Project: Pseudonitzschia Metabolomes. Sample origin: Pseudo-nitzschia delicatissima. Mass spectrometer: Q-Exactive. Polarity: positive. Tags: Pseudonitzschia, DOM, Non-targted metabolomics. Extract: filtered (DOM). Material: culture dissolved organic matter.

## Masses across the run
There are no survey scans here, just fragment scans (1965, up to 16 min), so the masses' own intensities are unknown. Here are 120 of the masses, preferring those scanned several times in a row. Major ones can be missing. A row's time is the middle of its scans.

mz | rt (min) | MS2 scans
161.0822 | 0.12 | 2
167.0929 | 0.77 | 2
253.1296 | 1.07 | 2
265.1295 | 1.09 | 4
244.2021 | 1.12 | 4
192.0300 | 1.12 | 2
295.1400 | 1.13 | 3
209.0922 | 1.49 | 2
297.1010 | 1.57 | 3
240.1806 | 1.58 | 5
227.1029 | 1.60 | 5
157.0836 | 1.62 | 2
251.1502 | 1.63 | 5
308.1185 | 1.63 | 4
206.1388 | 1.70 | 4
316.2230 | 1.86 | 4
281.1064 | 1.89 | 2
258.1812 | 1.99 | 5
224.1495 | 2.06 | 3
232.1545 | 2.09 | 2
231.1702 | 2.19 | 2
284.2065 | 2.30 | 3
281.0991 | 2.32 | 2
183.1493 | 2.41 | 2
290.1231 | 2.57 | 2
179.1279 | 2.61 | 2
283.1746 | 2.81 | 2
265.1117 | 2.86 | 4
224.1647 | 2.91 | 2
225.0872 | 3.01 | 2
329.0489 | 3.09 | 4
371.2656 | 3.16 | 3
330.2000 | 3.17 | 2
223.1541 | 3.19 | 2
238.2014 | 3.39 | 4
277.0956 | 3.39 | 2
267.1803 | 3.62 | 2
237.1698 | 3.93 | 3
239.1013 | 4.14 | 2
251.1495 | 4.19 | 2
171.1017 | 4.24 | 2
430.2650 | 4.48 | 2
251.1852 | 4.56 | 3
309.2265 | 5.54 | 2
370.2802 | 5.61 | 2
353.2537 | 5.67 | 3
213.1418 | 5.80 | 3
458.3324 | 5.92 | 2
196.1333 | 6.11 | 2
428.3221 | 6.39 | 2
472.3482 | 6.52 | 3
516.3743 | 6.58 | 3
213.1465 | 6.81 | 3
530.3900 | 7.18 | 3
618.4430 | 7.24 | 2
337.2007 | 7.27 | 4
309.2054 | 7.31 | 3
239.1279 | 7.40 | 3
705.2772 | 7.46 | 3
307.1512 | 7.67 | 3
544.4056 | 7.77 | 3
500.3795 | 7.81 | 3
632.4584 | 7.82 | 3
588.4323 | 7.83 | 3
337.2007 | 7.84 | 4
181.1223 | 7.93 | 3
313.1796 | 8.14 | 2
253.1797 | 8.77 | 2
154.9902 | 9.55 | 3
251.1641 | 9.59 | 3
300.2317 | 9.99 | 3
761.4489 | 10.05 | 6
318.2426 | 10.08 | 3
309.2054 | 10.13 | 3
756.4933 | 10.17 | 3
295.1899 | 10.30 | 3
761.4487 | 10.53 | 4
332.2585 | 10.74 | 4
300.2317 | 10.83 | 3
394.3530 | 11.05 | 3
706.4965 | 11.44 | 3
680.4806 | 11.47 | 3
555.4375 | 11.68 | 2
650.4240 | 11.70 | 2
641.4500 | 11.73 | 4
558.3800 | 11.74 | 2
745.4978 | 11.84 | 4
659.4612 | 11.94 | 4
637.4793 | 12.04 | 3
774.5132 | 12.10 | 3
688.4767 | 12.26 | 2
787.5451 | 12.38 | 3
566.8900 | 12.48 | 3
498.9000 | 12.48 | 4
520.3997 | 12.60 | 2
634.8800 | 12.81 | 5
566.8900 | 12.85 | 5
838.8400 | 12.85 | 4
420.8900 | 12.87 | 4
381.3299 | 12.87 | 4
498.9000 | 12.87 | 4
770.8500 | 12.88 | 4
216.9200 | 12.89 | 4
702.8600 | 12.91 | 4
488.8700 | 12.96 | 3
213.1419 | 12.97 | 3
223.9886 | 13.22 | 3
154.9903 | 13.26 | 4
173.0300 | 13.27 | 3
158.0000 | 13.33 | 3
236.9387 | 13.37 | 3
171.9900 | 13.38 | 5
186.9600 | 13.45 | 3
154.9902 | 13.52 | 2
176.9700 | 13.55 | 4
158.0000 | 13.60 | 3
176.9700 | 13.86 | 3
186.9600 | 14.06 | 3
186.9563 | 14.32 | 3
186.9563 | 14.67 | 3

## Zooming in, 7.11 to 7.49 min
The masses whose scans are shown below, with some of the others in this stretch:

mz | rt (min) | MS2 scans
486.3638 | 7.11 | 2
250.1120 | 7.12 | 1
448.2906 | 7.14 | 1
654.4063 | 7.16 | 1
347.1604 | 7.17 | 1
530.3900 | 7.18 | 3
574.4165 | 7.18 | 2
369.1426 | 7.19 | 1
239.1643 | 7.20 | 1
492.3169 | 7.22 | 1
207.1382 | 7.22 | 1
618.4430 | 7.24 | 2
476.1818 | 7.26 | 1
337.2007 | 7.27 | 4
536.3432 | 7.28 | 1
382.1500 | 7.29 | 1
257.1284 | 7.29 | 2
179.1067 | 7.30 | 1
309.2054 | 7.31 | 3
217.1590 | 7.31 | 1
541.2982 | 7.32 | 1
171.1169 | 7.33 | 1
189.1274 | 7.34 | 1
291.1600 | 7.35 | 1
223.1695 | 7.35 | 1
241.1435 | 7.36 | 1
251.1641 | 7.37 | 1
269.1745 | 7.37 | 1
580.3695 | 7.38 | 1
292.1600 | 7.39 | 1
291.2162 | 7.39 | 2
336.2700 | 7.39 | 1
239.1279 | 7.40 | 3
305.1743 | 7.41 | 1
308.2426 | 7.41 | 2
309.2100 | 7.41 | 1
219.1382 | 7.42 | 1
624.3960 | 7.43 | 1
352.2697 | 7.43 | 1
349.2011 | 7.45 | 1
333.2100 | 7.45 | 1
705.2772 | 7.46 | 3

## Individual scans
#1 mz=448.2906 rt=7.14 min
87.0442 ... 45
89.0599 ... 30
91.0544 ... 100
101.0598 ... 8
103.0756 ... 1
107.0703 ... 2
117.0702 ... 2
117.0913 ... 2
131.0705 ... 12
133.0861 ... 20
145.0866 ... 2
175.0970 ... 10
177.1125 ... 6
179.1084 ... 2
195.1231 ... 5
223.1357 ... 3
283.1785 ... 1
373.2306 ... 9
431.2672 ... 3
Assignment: Ion C22H42NO8+, likely [M+NH4]+ of C22H38O8; structure open. Confidence 0.90.
Ranked candidates for C22H38O8 [M+NH4]+:
OCCOCCOCCOCCOCCOCCOCCCOCc1ccccc1 (11%)
none of these (89%)
Assigned peaks:
195.1231 = C8H19O5+
177.1125 = C8H17O4+
175.0970 = C8H15O4+
133.0861 = C6H13O3+
131.0705 = C6H11O3+
101.0598 = C5H9O2+
91.0544 = C7H7+
89.0599 = C4H9O2+
87.0442 = C4H7O2+

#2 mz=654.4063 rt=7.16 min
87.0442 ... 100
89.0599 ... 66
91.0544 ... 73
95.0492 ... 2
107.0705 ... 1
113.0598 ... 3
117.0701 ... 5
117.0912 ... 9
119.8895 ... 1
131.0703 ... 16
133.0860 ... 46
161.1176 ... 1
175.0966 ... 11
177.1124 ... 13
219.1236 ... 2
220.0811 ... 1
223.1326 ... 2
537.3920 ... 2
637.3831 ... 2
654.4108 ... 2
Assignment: Tentatively OCCOCCOCCOCCOCCOCCOCCOCCOCCOCCOCCOCCOCc1ccccc1 (C31H56O13, [M+NH4]+). Confidence 0.54.
Ranked candidates for C31H56O13 [M+NH4]+:
OCCOCCOCCOCCOCCOCCOCCOCCOCCOCCOCCOCCOCc1ccccc1 (54%)
none of these (46%)
Assigned peaks:
654.4108 = C31H60NO13+ (precursor)
177.1124 = C8H17O4+
175.0966 = C8H15O4+
133.0860 = C6H13O3+
131.0703 = C6H11O3+
117.0912 = C6H13O2+
117.0701 = C9H9+
91.0544 = C7H7+
89.0599 = C4H9O2+
87.0442 = C4H7O2+

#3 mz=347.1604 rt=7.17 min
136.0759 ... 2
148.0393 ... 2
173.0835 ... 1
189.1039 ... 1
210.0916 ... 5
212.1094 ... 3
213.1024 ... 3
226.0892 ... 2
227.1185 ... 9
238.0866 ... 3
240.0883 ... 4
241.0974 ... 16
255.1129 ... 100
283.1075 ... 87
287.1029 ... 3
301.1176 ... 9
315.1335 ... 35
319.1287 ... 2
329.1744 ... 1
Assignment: Ion C18H23N2O5+, likely [M+H]+ of C18H22N2O5; structure open. Confidence 0.95.
Assigned peaks:
315.1335 = C17H19N2O4+ (loss of CH4O)
301.1176 = C16H17N2O4+ (loss of C2H6O)
283.1075 = C16H15N2O3+
255.1129 = C15H15N2O2+ (loss of C3H8O3)
241.0974 = C14H13N2O2+
227.1185 = C14H15N2O+
210.0916 = C14H12NO+

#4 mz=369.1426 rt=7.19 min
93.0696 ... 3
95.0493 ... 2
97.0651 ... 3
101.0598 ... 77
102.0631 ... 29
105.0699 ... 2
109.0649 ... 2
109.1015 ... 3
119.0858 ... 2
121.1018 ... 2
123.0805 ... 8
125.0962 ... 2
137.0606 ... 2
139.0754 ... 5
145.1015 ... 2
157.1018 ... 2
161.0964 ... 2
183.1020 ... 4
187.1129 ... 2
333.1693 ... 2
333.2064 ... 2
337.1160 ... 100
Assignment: Comes out with scan 3, and the two masses fit one molecule, C18H22N2O5, as [M+H]+ there and [M+Na]+ here. So this ion is probably C18H22N2NaO5+.
Assigned peaks:
337.1160 = C17H18N2NaO4+ (loss of CH4O)
183.1020 = C10H15O3+
139.0754 = C8H11O2+
123.0805 = C8H11O+
101.0598 = C5H9O2+

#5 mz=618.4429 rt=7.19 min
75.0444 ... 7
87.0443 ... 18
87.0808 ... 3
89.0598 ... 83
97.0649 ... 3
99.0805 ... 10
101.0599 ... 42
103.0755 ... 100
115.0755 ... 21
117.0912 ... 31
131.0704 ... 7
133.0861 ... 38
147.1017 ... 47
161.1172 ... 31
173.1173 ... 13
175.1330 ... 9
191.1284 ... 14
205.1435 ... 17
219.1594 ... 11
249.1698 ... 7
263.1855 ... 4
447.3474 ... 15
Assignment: Ion C29H64NO12+, likely [M+NH4]+ of C29H60O12; structure open. Confidence 0.81.
Assigned peaks:
249.1698 = C12H25O5+
219.1594 = C11H23O4+
205.1435 = C10H21O4+
191.1284 = C9H19O4+
175.1330 = C9H19O3+
173.1173 = C9H17O3+
161.1172 = C8H17O3+
147.1017 = C7H15O3+
133.0861 = C6H13O3+
131.0704 = C6H11O3+
117.0912 = C6H13O2+
115.0755 = C6H11O2+
103.0755 = C5H11O2+
101.0599 = C5H9O2+
99.0805 = C6H11O+
89.0598 = C4H9O2+
87.0443 = C4H7O2+
75.0444 = C3H7O2+

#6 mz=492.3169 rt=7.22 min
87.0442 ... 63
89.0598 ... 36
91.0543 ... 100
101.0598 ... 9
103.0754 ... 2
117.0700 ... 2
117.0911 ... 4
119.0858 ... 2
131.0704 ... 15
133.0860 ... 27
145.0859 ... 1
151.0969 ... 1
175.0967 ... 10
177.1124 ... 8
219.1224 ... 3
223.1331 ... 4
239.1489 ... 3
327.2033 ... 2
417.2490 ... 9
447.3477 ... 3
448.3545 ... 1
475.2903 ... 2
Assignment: Ion C24H46NO9+, likely [M+NH4]+ of C24H42O9; structure open. Confidence 0.91.
Assigned peaks:
417.2490 = C21H37O8+ (loss of C3H9NO)
177.1124 = C8H17O4+
175.0967 = C8H15O4+
133.0860 = C6H13O3+
131.0704 = C6H11O3+
101.0598 = C5H9O2+
91.0543 = C7H7+
89.0598 = C4H9O2+
87.0442 = C4H7O2+

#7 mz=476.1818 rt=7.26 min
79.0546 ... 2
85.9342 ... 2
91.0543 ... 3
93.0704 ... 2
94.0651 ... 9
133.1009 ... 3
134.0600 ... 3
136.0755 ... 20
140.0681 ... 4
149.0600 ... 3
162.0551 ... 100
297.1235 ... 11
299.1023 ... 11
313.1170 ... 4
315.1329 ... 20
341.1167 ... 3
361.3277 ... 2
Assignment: Tentative composition C26H26N3O6+. Confidence 0.53.
Assigned peaks:
299.1023 = C16H15N2O4+
297.1235 = C17H17N2O3+
162.0551 = C9H8NO2+
136.0755 = C8H10NO+
94.0651 = C6H8N+

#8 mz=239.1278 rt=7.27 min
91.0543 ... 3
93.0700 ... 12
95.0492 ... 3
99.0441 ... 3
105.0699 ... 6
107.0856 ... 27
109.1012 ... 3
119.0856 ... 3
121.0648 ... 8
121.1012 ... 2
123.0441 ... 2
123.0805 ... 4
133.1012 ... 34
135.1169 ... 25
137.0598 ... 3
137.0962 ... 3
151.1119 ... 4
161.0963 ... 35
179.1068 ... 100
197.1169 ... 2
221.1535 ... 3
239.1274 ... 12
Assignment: Level 3: related to the [M+H]+ ion of Loliolide, CC1(C)CC(O)CC2(C)OC(=O)C=C12, with +C2H2O (+42.0106 Da). 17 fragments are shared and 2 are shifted. Formula C13H18O4, [M+H]+. Most simply an acetyl group added, position undetermined.
Assigned peaks:
239.1274 = C13H19O4+ (precursor)
197.1169 = C11H17O3+ (loss of C2H2O)
179.1068 = C11H15O2+ (loss of C2H4O2)
161.0963 = C11H13O+ (loss of C2H6O3)
151.1119 = C10H15O+ (loss of C3H4O3)
137.0962 = C9H13O+
137.0598 = C8H9O2+
135.1169 = C10H15+
133.1012 = C10H13+
123.0805 = C8H11O+
123.0441 = C7H7O2+
121.0648 = C8H9O+
119.0856 = C9H11+
109.1012 = C8H13+
107.0856 = C8H11+
105.0699 = C8H9+
99.0441 = C5H7O2+
95.0492 = C6H7O+
93.0700 = C7H9+
91.0543 = C7H7+

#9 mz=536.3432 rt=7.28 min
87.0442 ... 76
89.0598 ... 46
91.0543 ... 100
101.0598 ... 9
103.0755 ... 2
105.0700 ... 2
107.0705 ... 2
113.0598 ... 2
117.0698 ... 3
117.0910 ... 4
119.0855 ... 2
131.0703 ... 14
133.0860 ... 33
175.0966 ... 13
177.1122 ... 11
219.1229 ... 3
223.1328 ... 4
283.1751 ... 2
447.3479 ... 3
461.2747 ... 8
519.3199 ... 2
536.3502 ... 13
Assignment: Ion C26H50NO10+, likely [M+NH4]+ of C26H46O10; structure open. Confidence 0.95.
Ranked candidates for C26H46O10 [M+NH4]+:
OCCOCCOCCOCCOCCOCCOCCOCCOCCCOCc1ccccc1 (21%)
OCCOCCOCCOCCOCCOCCOCCOCCOCCOCCc1ccccc1 (5%)
COCCOCCOCCOCCOCCOCCOCCOCCOCCOCc1ccccc1 (3%)
none of these (71%)
Assigned peaks:
461.2747 = C23H41O9+ (loss of C3H9NO)
177.1122 = C8H17O4+
175.0966 = C8H15O4+
133.0860 = C6H13O3+
131.0703 = C6H11O3+
117.0910 = C6H13O2+
101.0598 = C5H9O2+
91.0543 = C7H7+
89.0598 = C4H9O2+
87.0442 = C4H7O2+

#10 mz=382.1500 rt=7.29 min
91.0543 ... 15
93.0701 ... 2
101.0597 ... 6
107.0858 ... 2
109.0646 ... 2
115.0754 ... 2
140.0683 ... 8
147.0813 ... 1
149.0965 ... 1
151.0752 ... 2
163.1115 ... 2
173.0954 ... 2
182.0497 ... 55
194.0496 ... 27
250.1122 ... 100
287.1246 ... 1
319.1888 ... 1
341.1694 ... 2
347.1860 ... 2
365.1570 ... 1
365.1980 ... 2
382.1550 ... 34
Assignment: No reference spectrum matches. Formula: undetermined. Small ions: 101.0597 C5H9O2+, 91.0543 C7H7+.

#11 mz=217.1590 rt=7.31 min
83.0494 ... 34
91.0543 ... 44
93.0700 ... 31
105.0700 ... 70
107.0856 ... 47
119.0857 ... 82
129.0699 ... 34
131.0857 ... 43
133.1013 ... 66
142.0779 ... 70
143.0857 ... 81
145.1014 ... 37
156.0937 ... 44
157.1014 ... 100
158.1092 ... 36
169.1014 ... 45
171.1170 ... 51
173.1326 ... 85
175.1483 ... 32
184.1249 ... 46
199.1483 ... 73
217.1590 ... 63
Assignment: Composition C15H21O+; not identified further. Confidence 1.00.
Assigned peaks:
217.1590 = C15H21O+ (precursor)
199.1483 = C15H19+ (loss of H2O)
184.1249 = C14H16+•
175.1483 = C13H19+ (loss of C2H2O)
173.1326 = C13H17+ (loss of C2H4O)
171.1170 = C13H15+ (loss of C2H6O)
169.1014 = C13H13+
158.1092 = C12H14+•
157.1014 = C12H13+ (loss of C3H8O)
156.0937 = C12H12+•
145.1014 = C11H13+ (loss of C4H8O)
143.0857 = C11H11+ (loss of C4H10O)
142.0779 = C11H10+•
133.1013 = C10H13+ (loss of C5H8O)
131.0857 = C10H11+ (loss of C5H10O)
129.0699 = C10H9+ (loss of C5H12O)
119.0857 = C9H11+ (loss of C6H10O)
107.0856 = C8H11+
105.0700 = C8H9+
93.0700 = C7H9+
91.0543 = C7H7+
83.0494 = C5H7O+

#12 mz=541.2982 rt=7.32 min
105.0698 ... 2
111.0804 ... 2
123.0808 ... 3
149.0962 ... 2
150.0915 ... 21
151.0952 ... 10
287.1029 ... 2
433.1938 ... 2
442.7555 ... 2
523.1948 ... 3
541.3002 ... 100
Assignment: Appears at about the same time as scan 9, and together they fit one molecule, C26H46O10, as [M+NH4]+ there and [M+Na]+ here. So this ion is probably C26H46NaO10+.

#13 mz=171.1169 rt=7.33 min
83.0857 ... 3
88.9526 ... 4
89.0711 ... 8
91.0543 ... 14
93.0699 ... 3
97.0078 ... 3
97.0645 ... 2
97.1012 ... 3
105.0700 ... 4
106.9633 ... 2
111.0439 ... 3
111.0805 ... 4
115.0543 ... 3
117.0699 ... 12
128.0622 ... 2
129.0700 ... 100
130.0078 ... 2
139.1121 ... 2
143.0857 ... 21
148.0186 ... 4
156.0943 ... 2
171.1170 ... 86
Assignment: Composition C13H15+; not identified further. Confidence 0.99.
Assigned peaks:
171.1170 = C13H15+ (precursor)
143.0857 = C11H11+ (loss of C2H4)
129.0700 = C10H9+ (loss of C3H6)
117.0699 = C9H9+ (loss of C4H6)
91.0543 = C7H7+ (loss of C6H8)

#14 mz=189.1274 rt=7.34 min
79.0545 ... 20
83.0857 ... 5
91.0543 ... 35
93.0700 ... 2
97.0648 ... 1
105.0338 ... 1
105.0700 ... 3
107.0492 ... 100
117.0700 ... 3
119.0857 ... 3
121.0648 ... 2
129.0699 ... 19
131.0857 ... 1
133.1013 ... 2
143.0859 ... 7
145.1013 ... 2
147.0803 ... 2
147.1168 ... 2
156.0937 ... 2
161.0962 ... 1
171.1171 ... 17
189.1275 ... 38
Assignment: C13H16O, seen as [M+H]+. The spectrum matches Cyclohexylphenylketone, O=C(c1ccccc1)C1CCCCC1 (MSI level 2).
Assigned peaks:
189.1275 = C13H17O+ (precursor)
171.1171 = C13H15+ (loss of H2O)
143.0859 = C11H11+ (loss of C2H6O)
129.0699 = C10H9+ (loss of C3H8O)
121.0648 = C8H9O+ (loss of C5H8)
119.0857 = C9H11+ (loss of C4H6O)
117.0700 = C9H9+ (loss of C4H8O)
107.0492 = C7H7O+ (loss of C6H10)
105.0700 = C8H9+ (loss of C5H8O)
105.0338 = C7H5O+ benzoyl
97.0648 = C6H9O+ (loss of C7H8)
93.0700 = C7H9+ (loss of C6H8O)
91.0543 = C7H7+ (loss of C6H10O)
83.0857 = C6H11+
79.0545 = C6H7+

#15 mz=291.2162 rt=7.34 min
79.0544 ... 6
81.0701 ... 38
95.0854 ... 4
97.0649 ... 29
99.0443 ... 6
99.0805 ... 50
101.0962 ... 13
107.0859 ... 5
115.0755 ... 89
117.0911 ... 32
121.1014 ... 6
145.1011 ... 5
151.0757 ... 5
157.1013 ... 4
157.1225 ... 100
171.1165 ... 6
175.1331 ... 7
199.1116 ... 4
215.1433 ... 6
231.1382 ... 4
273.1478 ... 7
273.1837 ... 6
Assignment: Ion C15H31O5+, likely [M+H]+ of C15H30O5; structure open. Confidence 0.83.
Assigned peaks:
175.1331 = C9H19O3+
157.1225 = C9H17O2+
157.1013 = C12H13+
151.0757 = C9H11O2+
145.1011 = C11H13+
121.1014 = C9H13+
117.0911 = C6H13O2+
115.0755 = C6H11O2+
107.0859 = C8H11+
101.0962 = C6H13O+
99.0805 = C6H11O+
99.0443 = C5H7O2+
97.0649 = C6H9O+
95.0854 = C7H11+
81.0701 = C6H9+
79.0544 = C6H7+

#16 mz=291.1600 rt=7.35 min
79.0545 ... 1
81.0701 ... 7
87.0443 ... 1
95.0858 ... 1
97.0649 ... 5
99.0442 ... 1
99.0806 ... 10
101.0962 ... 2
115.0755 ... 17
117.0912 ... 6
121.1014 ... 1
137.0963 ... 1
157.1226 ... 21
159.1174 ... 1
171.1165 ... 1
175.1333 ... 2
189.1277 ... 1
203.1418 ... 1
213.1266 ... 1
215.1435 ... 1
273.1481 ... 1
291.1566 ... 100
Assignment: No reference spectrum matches. Formula candidates: C17H23O4+ 0.86. If right, neutral C17H22O4, [M+H]+. Under C17H23O4+: fragments: 273.1481 C17H21O3+, 215.1435 C15H19O+, 189.1277 C13H17O+, 175.1333 C9H19O3+, 171.1165 C13H15+, 157.1226 C9H17O2+, 121.1014 C9H13+, 117.0912 C6H13O2+, 115.0755 C6H11O2+, 101.0962 C6H13O+, 99.0806 C6H11O+, 97.0649 C6H9O+, 87.0443 C4H7O2+, 81.0701 C6H9+, 79.0545 C6H7+.

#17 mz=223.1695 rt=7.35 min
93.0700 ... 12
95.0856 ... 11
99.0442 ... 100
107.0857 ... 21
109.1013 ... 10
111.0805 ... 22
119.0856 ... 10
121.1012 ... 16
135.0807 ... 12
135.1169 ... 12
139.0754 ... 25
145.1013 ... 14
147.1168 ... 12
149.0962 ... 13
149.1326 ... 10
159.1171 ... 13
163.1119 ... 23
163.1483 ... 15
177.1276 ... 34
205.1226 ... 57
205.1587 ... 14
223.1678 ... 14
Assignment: Ion C14H23O2+, likely [M+H]+ of C14H22O2; structure open. Confidence 0.79.
Assigned peaks:
223.1678 = C14H23O2+ (precursor)
205.1587 = C14H21O+ (loss of H2O)
177.1276 = C12H17O+ (loss of C2H6O)
163.1483 = C12H19+ (loss of C2H4O2)
163.1119 = C11H15O+ (loss of C3H8O)
159.1171 = C12H15+
149.1326 = C11H17+ (loss of C3H6O2)
149.0962 = C10H13O+ (loss of C4H10O)
147.1168 = C11H15+ (loss of C3H8O2)
145.1013 = C11H13+
139.0754 = C8H11O2+ (loss of C6H12)
135.1169 = C10H15+ (loss of C4H8O2)
135.0807 = C9H11O+ (loss of C5H12O)
121.1012 = C9H13+
119.0856 = C9H11+
111.0805 = C7H11O+
109.1013 = C8H13+
107.0857 = C8H11+
99.0442 = C5H7O2+
95.0856 = C7H11+
93.0700 = C7H9+

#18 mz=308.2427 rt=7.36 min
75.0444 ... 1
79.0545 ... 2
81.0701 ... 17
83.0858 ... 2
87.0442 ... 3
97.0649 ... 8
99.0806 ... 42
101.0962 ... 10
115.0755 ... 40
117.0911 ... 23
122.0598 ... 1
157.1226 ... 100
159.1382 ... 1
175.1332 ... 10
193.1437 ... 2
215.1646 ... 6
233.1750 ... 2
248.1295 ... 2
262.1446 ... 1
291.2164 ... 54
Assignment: Appears at about the same time as scan 15, and the two masses fit one molecule, C15H30O5, as [M+H]+ there and [M+NH4]+ here. So this ion is probably C15H34NO5+.
Assigned peaks:
291.2164 = C15H31O5+ (loss of NH3)
215.1646 = C12H23O3+
175.1332 = C9H19O3+
157.1226 = C9H17O2+
117.0911 = C6H13O2+
115.0755 = C6H11O2+
101.0962 = C6H13O+
99.0806 = C6H11O+
97.0649 = C6H9O+
81.0701 = C6H9+

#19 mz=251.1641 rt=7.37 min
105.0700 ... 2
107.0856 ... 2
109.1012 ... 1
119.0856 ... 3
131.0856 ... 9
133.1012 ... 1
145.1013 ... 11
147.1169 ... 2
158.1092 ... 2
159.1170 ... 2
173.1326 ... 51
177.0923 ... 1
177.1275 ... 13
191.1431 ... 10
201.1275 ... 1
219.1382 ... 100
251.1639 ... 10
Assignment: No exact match. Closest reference: Methyl jasmonate, CCC=CCC1C(=O)CCC1CC(=O)OC ([M+H]+ 225.1485), shifted by +26.0157 (+C2H2). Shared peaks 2, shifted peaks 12. That gives C15H22O3 ([M+H]+). The formula is firmer than the structure.
Assigned peaks:
251.1639 = C15H23O3+ (precursor)
219.1382 = C14H19O2+ (loss of CH4O)
201.1275 = C14H17O+
191.1431 = C13H19O+ (loss of C2H4O2)
177.1275 = C12H17O+ (loss of C3H6O2)
173.1326 = C13H17+ (loss of C2H6O3)
159.1170 = C12H15+ (loss of C3H8O3)
147.1169 = C11H15+
145.1013 = C11H13+
133.1012 = C10H13+
131.0856 = C10H11+
119.0856 = C9H11+
109.1012 = C8H13+
107.0856 = C8H11+
105.0700 = C8H9+

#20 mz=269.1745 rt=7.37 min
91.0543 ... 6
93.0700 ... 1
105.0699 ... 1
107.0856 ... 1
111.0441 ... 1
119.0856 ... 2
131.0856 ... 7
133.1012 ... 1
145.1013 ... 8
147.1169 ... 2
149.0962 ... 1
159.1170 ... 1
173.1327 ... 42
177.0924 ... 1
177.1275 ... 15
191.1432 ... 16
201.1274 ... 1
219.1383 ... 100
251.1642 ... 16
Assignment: Ion C15H25O4+, likely [M+H]+ of C15H24O4; structure open. Confidence 0.97.
Assigned peaks:
251.1642 = C15H23O3+ (loss of H2O)
219.1383 = C14H19O2+
191.1432 = C13H19O+ (loss of C2H6O3)
177.1275 = C12H17O+ (loss of C3H8O3)
173.1327 = C13H17+
145.1013 = C11H13+
131.0856 = C10H11+
91.0543 = C7H7+

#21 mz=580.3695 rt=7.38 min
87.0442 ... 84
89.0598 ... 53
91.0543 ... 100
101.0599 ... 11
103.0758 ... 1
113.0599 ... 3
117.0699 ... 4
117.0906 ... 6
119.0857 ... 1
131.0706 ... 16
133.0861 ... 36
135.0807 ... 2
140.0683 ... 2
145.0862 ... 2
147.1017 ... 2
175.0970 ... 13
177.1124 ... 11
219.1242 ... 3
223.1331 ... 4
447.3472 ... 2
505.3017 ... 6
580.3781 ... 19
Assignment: Tentatively OCCOCCOCCCOCCOCCOCCOCCOCCOCCOCCOCc1ccccc1 or a related isomer (C28H50O11, [M+NH4]+). Confidence 0.50. Likely class: Benzene and substituted derivatives.
Assigned peaks:
505.3017 = C25H45O10+ (loss of C3H9NO)
177.1124 = C8H17O4+
175.0970 = C8H15O4+
133.0861 = C6H13O3+
131.0706 = C6H11O3+
117.0906 = C6H13O2+
101.0599 = C5H9O2+
91.0543 = C7H7+
89.0598 = C4H9O2+
87.0442 = C4H7O2+

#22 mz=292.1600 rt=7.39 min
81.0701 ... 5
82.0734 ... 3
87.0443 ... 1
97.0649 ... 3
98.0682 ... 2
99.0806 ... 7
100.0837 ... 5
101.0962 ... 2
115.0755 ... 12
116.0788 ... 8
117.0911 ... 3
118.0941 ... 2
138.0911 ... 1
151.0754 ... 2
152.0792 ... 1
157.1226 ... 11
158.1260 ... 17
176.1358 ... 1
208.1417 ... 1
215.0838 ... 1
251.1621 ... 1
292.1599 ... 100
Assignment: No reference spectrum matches. Formula: undetermined. Small ions: 81.0701 C6H9+.

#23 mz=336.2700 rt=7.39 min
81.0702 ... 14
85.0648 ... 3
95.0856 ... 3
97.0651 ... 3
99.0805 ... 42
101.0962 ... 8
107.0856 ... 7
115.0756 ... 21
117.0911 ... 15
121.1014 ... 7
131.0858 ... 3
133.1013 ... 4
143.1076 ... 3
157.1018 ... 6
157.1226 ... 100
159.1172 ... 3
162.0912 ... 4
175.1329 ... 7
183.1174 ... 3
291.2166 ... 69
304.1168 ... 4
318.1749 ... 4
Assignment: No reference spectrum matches. Formula: undetermined. Small ions: 157.1018 C12H13+, 121.1014 C9H13+, 117.0911 C6H13O2+, 115.0756 C6H11O2+, 107.0856 C8H11+, 101.0962 C6H13O+, 99.0805 C6H11O+, 81.0702 C6H9+.

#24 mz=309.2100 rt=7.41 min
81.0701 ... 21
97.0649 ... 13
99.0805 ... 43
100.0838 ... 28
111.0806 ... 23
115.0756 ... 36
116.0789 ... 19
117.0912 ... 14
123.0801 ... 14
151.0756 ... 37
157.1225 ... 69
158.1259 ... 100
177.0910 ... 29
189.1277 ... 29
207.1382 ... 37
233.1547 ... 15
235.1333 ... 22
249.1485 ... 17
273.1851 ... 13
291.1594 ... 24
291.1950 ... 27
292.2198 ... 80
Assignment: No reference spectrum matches. Formula: undetermined. Small ions: 117.0912 C6H13O2+, 99.0805 C6H11O+, 97.0649 C6H9O+, 81.0701 C6H9+.

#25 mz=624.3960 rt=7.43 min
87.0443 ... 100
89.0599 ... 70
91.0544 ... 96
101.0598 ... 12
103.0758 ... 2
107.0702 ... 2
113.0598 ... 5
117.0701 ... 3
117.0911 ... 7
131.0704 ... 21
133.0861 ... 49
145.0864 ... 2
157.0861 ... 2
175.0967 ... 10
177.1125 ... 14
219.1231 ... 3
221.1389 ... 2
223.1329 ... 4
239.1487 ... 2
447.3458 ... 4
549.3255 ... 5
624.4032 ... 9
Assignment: Ion C30H58NO12+, likely [M+NH4]+ of C30H54O12; structure open. Confidence 0.89.
Assigned peaks:
624.4032 = C30H58NO12+ (precursor)
549.3255 = C27H49O11+ (loss of C3H9NO)
447.3458 = C28H47O4+
177.1125 = C8H17O4+
175.0967 = C8H15O4+
133.0861 = C6H13O3+
131.0704 = C6H11O3+
117.0911 = C6H13O2+
113.0598 = C6H9O2+
101.0598 = C5H9O2+
91.0544 = C7H7+
89.0599 = C4H9O2+
87.0443 = C4H7O2+

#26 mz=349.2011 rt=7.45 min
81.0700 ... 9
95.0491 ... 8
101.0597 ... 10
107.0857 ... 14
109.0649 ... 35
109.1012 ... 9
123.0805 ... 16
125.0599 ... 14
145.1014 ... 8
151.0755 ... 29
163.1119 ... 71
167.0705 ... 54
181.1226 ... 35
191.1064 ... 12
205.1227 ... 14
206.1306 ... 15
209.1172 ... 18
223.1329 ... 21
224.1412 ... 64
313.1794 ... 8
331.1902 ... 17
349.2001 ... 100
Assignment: Composition C20H29O5+; not identified further. Confidence 1.00.
Assigned peaks:
349.2001 = C20H29O5+ (precursor)
331.1902 = C20H27O4+ (loss of H2O)
313.1794 = C20H25O3+ (loss of 2 H2O)
224.1412 = C13H20O3+•
223.1329 = C13H19O3+
209.1172 = C12H17O3+
206.1306 = C13H18O2+•
205.1227 = C13H17O2+
191.1064 = C12H15O2+
181.1226 = C11H17O2+
167.0705 = C9H11O3+
163.1119 = C11H15O+
151.0755 = C9H11O2+
145.1014 = C11H13+
125.0599 = C7H9O2+
123.0805 = C8H11O+
109.1012 = C8H13+
109.0649 = C7H9O+
107.0857 = C8H11+
101.0597 = C5H9O2+
95.0491 = C6H7O+
81.0700 = C6H9+

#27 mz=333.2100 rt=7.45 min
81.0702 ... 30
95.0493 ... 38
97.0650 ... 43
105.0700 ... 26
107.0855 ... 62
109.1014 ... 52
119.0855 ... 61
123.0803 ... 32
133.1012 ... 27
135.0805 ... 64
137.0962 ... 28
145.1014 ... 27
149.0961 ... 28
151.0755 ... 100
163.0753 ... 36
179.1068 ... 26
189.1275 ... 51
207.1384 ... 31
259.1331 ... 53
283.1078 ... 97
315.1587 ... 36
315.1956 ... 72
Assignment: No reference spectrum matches. Formula: undetermined. Small ions: 145.1014 C11H13+, 133.1012 C10H13+, 123.0803 C8H11O+, 119.0855 C9H11+, 109.1014 C8H13+, 107.0855 C8H11+, 105.0700 C8H9+, 97.0650 C6H9O+, 95.0493 C6H7O+, 81.0702 C6H9+.

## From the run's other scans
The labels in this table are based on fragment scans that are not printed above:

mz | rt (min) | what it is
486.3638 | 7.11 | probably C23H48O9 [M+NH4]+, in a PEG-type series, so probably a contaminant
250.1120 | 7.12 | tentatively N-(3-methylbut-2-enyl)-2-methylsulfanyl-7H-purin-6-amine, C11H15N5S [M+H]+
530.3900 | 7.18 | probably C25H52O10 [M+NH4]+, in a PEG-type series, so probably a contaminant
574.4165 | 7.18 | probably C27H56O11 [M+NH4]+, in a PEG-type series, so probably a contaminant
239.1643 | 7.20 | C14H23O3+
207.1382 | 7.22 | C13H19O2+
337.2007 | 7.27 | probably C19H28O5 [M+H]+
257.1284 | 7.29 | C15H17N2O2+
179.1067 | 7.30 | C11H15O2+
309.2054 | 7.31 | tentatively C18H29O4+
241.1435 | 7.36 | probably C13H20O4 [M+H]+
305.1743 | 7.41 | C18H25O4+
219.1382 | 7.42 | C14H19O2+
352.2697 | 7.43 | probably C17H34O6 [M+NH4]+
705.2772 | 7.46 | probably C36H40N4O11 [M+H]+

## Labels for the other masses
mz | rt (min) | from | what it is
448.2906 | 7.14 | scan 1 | probably C22H38O8 [M+NH4]+, in a PEG-type series, so probably a contaminant
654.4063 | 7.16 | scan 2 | tentatively OCCOCCOCCOCCOCCOCCOCCOCCOCCOCCOCCOCCOCc1ccccc1, C31H56O13 [M+NH4]+, usually a lab contaminant
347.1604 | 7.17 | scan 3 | probably C18H22N2O5 [M+H]+
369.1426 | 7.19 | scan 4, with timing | probably [M+Na]+ of the molecule that gives 347.1604 (C18H22N2O5)
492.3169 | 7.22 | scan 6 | probably C24H42O9 [M+NH4]+, in a PEG-type series, so probably a contaminant
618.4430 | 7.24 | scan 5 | probably C29H60O12 [M+NH4]+, in a PEG-type series, so probably a contaminant
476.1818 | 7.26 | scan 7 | tentatively C26H26N3O6+
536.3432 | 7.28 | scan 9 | probably C26H46O10 [M+NH4]+, in a PEG-type series, so probably a contaminant
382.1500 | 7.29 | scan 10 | no label
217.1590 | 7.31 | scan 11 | C15H21O+
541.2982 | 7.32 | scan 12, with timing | probably [M+Na]+ of the molecule that gives 536.3432 (C26H46O10), in a PEG-type series, so probably a contaminant
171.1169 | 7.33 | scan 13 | C13H15+
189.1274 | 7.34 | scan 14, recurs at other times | putatively Cyclohexylphenylketone, C13H16O [M+H]+ (perhaps background, or a peak's tail)
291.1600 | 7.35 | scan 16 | no label
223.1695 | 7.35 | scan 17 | probably C14H22O2 [M+H]+
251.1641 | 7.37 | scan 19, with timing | probably [M+H-H2O]+ of the molecule that gives 269.1745 (C15H24O4)
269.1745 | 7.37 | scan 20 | probably C15H24O4 [M+H]+
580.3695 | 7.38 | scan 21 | tentatively OCCOCCOCCCOCCOCCOCCOCCOCCOCCOCCOCc1ccccc1 or an isomer, C28H50O11 [M+NH4]+, usually a lab contaminant
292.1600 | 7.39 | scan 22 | no label
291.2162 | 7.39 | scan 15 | probably C15H30O5 [M+H]+
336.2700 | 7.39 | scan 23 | no label
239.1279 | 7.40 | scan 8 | probably C13H18O4 [M+H]+
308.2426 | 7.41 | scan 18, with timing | probably [M+NH4]+ of the molecule that gives 291.2162 (C15H30O5)
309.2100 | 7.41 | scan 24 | no label
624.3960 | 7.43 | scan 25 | probably C30H54O12 [M+NH4]+, in a PEG-type series, so probably a contaminant
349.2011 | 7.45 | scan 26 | C20H29O5+
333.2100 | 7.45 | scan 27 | no label

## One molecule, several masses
- At 7.17 min, 2 masses probably come from one molecule, C18H22N2O5: 347.1604 [M+H]+ and 369.1426 [M+Na]+.
- At 7.28 min, 2 masses probably come from one molecule, C26H46O10, in a PEG-type series, so probably a contaminant: 536.3432 [M+NH4]+ and 541.2982 [M+Na]+.
- At 7.37 min, 2 masses probably come from one molecule, C15H24O4: 269.1745 [M+H]+ and 251.1641 [M+H-H2O]+.
- At 7.39 min, 2 masses probably come from one molecule, C15H30O5: 291.2162 [M+H]+ and 308.2426 [M+NH4]+.